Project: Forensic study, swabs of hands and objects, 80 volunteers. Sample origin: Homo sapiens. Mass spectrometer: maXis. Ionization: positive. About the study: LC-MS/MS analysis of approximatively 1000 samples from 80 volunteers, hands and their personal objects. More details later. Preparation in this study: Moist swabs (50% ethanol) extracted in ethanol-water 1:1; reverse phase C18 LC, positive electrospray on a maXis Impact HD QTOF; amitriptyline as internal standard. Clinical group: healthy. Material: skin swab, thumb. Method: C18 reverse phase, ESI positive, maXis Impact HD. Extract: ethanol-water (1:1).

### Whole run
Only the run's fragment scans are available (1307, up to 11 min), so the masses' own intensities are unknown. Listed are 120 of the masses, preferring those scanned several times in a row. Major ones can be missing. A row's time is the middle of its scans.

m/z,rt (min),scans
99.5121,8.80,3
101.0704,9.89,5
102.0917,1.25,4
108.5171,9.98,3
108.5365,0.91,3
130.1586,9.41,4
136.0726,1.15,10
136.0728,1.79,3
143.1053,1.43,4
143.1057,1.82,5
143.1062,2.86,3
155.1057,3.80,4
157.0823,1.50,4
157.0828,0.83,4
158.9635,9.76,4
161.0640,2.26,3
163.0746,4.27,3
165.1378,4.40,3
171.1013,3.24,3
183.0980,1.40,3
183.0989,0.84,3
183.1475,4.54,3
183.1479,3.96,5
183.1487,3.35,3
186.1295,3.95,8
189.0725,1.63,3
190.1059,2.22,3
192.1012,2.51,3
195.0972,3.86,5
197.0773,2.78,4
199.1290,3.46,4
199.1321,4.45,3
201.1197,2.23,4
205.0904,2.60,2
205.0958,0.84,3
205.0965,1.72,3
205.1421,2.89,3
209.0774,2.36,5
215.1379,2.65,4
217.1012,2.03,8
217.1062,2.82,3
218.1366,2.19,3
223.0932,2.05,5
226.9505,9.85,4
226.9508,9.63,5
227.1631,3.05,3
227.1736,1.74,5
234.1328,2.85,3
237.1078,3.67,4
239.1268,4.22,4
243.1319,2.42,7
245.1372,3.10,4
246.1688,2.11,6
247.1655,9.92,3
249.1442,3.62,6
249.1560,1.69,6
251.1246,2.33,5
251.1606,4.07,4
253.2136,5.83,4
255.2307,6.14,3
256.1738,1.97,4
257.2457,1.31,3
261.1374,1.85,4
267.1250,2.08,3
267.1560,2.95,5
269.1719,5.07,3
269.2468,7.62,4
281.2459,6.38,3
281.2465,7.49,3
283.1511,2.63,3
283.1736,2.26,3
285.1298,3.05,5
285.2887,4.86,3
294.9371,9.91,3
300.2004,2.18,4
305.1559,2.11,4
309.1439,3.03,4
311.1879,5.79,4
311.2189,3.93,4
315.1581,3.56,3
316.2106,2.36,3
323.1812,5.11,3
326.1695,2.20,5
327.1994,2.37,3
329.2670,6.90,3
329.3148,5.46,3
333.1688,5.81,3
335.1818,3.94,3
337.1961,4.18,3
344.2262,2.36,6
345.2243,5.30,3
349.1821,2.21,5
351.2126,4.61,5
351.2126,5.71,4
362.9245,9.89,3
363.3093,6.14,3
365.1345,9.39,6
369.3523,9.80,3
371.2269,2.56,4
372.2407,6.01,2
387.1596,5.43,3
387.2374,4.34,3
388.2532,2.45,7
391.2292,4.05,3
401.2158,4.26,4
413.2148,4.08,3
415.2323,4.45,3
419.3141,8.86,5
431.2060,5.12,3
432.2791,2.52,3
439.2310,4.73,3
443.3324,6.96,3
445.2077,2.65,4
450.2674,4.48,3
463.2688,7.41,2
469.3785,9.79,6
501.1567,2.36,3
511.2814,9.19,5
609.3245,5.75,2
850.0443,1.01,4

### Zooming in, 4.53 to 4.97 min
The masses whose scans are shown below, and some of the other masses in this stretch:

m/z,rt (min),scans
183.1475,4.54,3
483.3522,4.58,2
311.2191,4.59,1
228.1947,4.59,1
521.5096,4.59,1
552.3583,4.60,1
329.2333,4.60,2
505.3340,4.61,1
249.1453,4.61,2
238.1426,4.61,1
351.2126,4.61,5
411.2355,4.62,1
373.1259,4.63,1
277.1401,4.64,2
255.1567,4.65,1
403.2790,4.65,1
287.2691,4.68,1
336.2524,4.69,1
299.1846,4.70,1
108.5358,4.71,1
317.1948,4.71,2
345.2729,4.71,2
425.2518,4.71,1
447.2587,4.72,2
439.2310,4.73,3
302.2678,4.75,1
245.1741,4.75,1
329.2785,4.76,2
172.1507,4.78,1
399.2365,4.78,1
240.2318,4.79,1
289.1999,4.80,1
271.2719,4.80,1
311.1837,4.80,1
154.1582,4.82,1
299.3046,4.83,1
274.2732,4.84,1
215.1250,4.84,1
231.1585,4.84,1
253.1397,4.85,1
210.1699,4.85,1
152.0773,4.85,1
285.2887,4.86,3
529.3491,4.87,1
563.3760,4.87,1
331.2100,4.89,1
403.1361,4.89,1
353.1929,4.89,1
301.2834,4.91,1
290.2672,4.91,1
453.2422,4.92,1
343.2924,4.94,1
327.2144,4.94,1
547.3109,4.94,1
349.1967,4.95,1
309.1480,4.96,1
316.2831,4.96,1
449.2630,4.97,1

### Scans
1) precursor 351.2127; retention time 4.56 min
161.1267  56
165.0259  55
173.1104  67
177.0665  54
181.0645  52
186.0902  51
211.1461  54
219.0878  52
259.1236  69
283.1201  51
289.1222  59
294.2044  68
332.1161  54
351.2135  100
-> Ion formula probably C20H31O5+. This scan alone may not settle the call. Much of the strong signal is not assigned to this ion.

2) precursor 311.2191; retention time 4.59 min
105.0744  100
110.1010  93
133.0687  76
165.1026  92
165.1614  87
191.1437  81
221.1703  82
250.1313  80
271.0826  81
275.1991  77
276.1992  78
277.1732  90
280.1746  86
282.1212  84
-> Ion formula probably C18H31O4+. This scan alone may not settle the call. Much of the strong signal is not assigned to this ion.

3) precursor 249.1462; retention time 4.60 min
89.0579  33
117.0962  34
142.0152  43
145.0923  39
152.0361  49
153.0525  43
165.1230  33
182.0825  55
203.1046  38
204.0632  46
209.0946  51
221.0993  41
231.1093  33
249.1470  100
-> Ion formula probably C15H21O3+. This spectrum alone may not be enough to confirm it. Much of the strong signal is not assigned to this ion.

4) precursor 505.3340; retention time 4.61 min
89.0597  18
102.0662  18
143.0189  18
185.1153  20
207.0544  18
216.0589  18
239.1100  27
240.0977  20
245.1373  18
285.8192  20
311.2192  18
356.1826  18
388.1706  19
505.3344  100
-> Ion formula probably C24H50NaO9+. Another ion of the same compound would help confirm this. Much of the strong signal is not assigned to this ion.

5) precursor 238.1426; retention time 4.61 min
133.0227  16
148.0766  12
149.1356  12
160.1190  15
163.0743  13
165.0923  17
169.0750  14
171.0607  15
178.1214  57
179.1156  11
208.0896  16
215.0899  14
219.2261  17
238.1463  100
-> Precursor loses C2H4O2 to 178.1214.

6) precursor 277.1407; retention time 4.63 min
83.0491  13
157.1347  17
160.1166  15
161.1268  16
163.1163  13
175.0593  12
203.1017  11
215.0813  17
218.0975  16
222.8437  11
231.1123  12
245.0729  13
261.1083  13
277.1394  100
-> Ion formula probably C14H22NaO4+. Another ion of the same compound would help confirm this.

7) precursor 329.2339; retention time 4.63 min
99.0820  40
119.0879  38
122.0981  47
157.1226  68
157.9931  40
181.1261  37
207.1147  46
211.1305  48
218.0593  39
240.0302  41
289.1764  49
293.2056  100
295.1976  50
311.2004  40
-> Ion formula probably C18H33O5+. This scan alone may not settle the call. Much of the strong signal is not assigned to this ion.

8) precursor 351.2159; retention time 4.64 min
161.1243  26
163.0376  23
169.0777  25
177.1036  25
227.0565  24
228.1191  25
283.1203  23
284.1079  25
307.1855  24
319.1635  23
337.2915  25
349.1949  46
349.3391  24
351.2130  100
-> Ion formula probably C20H31O5+. Much of the strong signal is not assigned to this ion.

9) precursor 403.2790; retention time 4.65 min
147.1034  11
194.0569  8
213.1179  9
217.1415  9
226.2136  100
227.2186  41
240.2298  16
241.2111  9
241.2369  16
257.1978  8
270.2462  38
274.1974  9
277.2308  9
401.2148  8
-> Ion formula probably C20H39N2O6+. This scan alone may not settle the call.

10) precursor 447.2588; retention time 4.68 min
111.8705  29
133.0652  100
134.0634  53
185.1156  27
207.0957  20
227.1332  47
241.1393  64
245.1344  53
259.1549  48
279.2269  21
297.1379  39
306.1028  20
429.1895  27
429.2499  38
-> Precursor loses H2O to 429.2499.

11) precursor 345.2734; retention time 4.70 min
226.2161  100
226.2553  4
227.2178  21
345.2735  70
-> Likely formula C18H36N2O4 ([M+H]+, ion C18H37N2O4+). This scan alone may not settle the call. (p = 0.70).
Possible structures for C18H36N2O4 [M+H]+ (probability): CCCCCCCCCCCC(=O)NCCN(CCO)CC(=O)O 0.27; N-[2-[2-(2-amino-2-oxoethoxy)ethoxy]ethyl]dodecanamide, CCCCCCCCCCCC(=O)NCCOCCOCC(N)=O 0.04; something else 0.69
Assigned peaks: 345.2735 precursor; 226.2161 C14H28NO+

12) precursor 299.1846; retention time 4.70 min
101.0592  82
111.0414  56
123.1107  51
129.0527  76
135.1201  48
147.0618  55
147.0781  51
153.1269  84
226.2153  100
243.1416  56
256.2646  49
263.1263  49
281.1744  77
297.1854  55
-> Ion formula probably C16H27O5+. Much of the strong signal is not assigned to this ion.

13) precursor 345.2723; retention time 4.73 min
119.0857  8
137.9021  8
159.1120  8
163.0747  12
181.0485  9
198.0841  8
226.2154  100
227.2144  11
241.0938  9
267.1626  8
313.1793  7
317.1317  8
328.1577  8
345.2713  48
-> Likely formula C18H36N2O4 ([M+H]+, ion C18H37N2O4+). This scan alone may not settle the call. (p = 0.77).
Possible structures for C18H36N2O4 [M+H]+ (probability): CCCCCCCCCCCC(=O)NCCN(CCO)CC(=O)O 0.35; CCCCCCCCCCCC(=O)N(CCO)CCNCC(=O)O 0.03; something else 0.62
Assigned peaks: 345.2713 precursor; 226.2154 C14H28NO+; 163.0747 C10H11O2+; 159.1120 C7H15N2O2+; 119.0857 C9H11+

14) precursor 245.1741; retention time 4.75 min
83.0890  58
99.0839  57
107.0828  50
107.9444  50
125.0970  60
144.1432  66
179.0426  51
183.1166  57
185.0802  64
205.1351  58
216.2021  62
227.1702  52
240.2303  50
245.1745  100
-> Ion formula probably C13H25O4+. This scan alone may not settle the call. Much of the strong signal is not assigned to this ion.

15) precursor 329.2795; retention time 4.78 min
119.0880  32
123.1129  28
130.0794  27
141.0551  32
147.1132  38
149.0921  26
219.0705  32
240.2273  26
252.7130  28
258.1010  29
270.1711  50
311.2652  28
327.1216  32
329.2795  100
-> Ion formula probably C18H37N2O3+. This scan alone may not settle the call. Much of the strong signal is not assigned to this ion.

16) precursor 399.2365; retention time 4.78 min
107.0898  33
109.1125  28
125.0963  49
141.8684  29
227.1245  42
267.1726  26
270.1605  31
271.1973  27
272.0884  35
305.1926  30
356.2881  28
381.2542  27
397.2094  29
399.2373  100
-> Ion formula probably C21H35O7+. Much of the strong signal is not assigned to this ion.

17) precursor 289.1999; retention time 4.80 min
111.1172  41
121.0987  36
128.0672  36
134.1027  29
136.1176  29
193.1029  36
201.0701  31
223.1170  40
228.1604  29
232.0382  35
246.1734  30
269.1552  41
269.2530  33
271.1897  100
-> Precursor loses H2O to 271.1897. Small ions: 111.1172 C8H15+.

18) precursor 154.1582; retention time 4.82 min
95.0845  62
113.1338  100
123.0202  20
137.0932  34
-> Ion formula probably C10H20N+. This scan alone may not settle the call.

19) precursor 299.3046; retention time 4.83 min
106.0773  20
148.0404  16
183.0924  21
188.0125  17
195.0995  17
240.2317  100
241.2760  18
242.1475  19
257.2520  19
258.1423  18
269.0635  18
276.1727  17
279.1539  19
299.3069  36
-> Ion formula probably C18H39N2O+. Much of the strong signal is not assigned to this ion.

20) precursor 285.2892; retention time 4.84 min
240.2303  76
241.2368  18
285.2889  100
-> Likely formula C17H36N2O ([M+H]+, ion C17H37N2O+). (p = 0.81).
Possible structures for C17H36N2O [M+H]+ (probability): N-[2-(dimethylamino)ethyl]tridecanamide, CCCCCCCCCCCCC(=O)NCCN(C)C 0.18; N-[3-(Dimethylamino)propyl]dodecanamide, CCCCCCCCCCCC(=O)NCCCN(C)C 0.13; N-[3-(ethylamino)propyl]dodecanamide, CCCCCCCCCCCC(=O)NCCCNCC 0.06; something else 0.63
Assigned peaks: 285.2889 precursor; 240.2303 C15H30NO+ (loss of C2H7N)

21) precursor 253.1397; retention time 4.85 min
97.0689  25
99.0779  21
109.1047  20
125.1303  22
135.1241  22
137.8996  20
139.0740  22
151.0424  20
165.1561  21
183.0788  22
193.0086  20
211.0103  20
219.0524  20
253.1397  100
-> Ion formula probably C12H22NaO4+. Another ion of the same compound would help confirm this. Much of the strong signal is not assigned to this ion.

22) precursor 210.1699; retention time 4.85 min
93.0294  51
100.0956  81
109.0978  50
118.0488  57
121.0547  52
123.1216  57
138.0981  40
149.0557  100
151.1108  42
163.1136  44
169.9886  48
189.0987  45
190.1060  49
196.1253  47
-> No annotation.

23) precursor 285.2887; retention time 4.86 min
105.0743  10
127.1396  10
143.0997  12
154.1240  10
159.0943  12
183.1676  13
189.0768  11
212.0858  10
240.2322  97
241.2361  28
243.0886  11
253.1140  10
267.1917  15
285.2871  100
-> Likely formula C17H36N2O ([M+H]+, ion C17H37N2O+).

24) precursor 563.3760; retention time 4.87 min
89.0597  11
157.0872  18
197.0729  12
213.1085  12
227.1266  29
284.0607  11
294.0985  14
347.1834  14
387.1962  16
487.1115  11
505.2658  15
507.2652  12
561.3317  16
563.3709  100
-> Ion formula probably C27H56NaO10+. Another ion of the same compound would help confirm this.

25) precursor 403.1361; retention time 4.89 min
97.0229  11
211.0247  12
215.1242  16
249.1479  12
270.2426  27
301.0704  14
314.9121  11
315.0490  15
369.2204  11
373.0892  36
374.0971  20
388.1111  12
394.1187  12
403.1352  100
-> Ion formula probably C21H23O8+. This scan alone may not settle the call.

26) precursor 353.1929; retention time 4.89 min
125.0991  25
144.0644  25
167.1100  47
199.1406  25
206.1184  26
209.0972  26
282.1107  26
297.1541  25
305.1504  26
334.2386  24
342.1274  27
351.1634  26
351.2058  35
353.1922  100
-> Ion formula probably C17H30NaO6+. Another ion of the same compound would help confirm this. Much of the strong signal is not assigned to this ion.

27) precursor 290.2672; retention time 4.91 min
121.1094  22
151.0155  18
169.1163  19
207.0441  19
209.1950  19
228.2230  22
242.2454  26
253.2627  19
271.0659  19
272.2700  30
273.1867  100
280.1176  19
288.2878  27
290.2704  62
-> Ion formula probably C16H36NO3+. This scan alone may not settle the call. Much of the strong signal is not assigned to this ion.

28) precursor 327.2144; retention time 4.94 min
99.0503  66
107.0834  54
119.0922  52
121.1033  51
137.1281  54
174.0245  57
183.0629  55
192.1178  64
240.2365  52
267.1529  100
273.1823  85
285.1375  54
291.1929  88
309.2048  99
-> Ion formula probably C18H31O5+. This spectrum alone may not be enough to confirm it. Much of the strong signal is not assigned to this ion.

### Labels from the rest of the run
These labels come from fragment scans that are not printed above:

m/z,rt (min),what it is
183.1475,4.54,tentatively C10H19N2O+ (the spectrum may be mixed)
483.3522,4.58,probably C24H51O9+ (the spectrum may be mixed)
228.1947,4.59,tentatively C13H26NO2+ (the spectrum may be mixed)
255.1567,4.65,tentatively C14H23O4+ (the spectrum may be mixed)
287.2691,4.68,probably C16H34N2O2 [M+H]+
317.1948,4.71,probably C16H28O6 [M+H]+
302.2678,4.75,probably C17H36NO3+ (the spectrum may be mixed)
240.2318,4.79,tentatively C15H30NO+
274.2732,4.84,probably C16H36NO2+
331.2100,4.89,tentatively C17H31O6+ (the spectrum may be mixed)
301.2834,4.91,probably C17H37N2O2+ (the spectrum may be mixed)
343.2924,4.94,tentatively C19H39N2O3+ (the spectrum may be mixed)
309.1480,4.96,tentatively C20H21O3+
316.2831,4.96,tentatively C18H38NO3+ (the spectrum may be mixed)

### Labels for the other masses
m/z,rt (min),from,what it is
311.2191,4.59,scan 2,tentatively C18H31O4+ (the spectrum may be mixed)
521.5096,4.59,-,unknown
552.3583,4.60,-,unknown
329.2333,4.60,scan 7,tentatively C18H33O5+ (the spectrum may be mixed)
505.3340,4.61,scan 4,tentatively C24H50NaO9+ (the spectrum may be mixed)
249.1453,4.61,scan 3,tentatively C15H21O3+ (the spectrum may be mixed)
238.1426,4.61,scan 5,unknown
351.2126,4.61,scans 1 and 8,tentatively C20H31O5+ (the spectrum may be mixed)
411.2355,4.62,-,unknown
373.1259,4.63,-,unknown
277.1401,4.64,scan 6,tentatively C14H22NaO4+
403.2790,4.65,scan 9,tentatively C20H39N2O6+
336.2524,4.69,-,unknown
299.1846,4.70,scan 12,tentatively C16H27O5+ (the spectrum may be mixed)
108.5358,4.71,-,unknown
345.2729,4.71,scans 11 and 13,probably C18H36N2O4 [M+H]+
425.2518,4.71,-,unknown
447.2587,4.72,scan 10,unknown
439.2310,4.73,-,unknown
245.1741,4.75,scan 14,tentatively C13H25O4+ (the spectrum may be mixed)
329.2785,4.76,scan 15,tentatively C18H37N2O3+ (the spectrum may be mixed)
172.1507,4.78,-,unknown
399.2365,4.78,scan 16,tentatively C21H35O7+ (the spectrum may be mixed)
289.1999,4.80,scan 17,unknown
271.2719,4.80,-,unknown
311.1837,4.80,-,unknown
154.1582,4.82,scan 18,tentatively C10H20N+
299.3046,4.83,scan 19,tentatively C18H39N2O+ (the spectrum may be mixed)
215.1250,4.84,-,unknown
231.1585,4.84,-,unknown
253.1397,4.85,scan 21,tentatively C12H22NaO4+ (the spectrum may be mixed)
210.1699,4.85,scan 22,unknown
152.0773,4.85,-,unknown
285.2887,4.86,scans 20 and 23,probably C17H36N2O [M+H]+
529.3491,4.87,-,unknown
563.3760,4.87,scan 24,tentatively C27H56NaO10+
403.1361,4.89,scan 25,tentatively C21H23O8+
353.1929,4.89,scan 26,tentatively C17H30NaO6+ (the spectrum may be mixed)
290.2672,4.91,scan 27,tentatively C16H36NO3+ (the spectrum may be mixed)
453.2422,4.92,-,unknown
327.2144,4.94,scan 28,tentatively C18H31O5+ (the spectrum may be mixed)
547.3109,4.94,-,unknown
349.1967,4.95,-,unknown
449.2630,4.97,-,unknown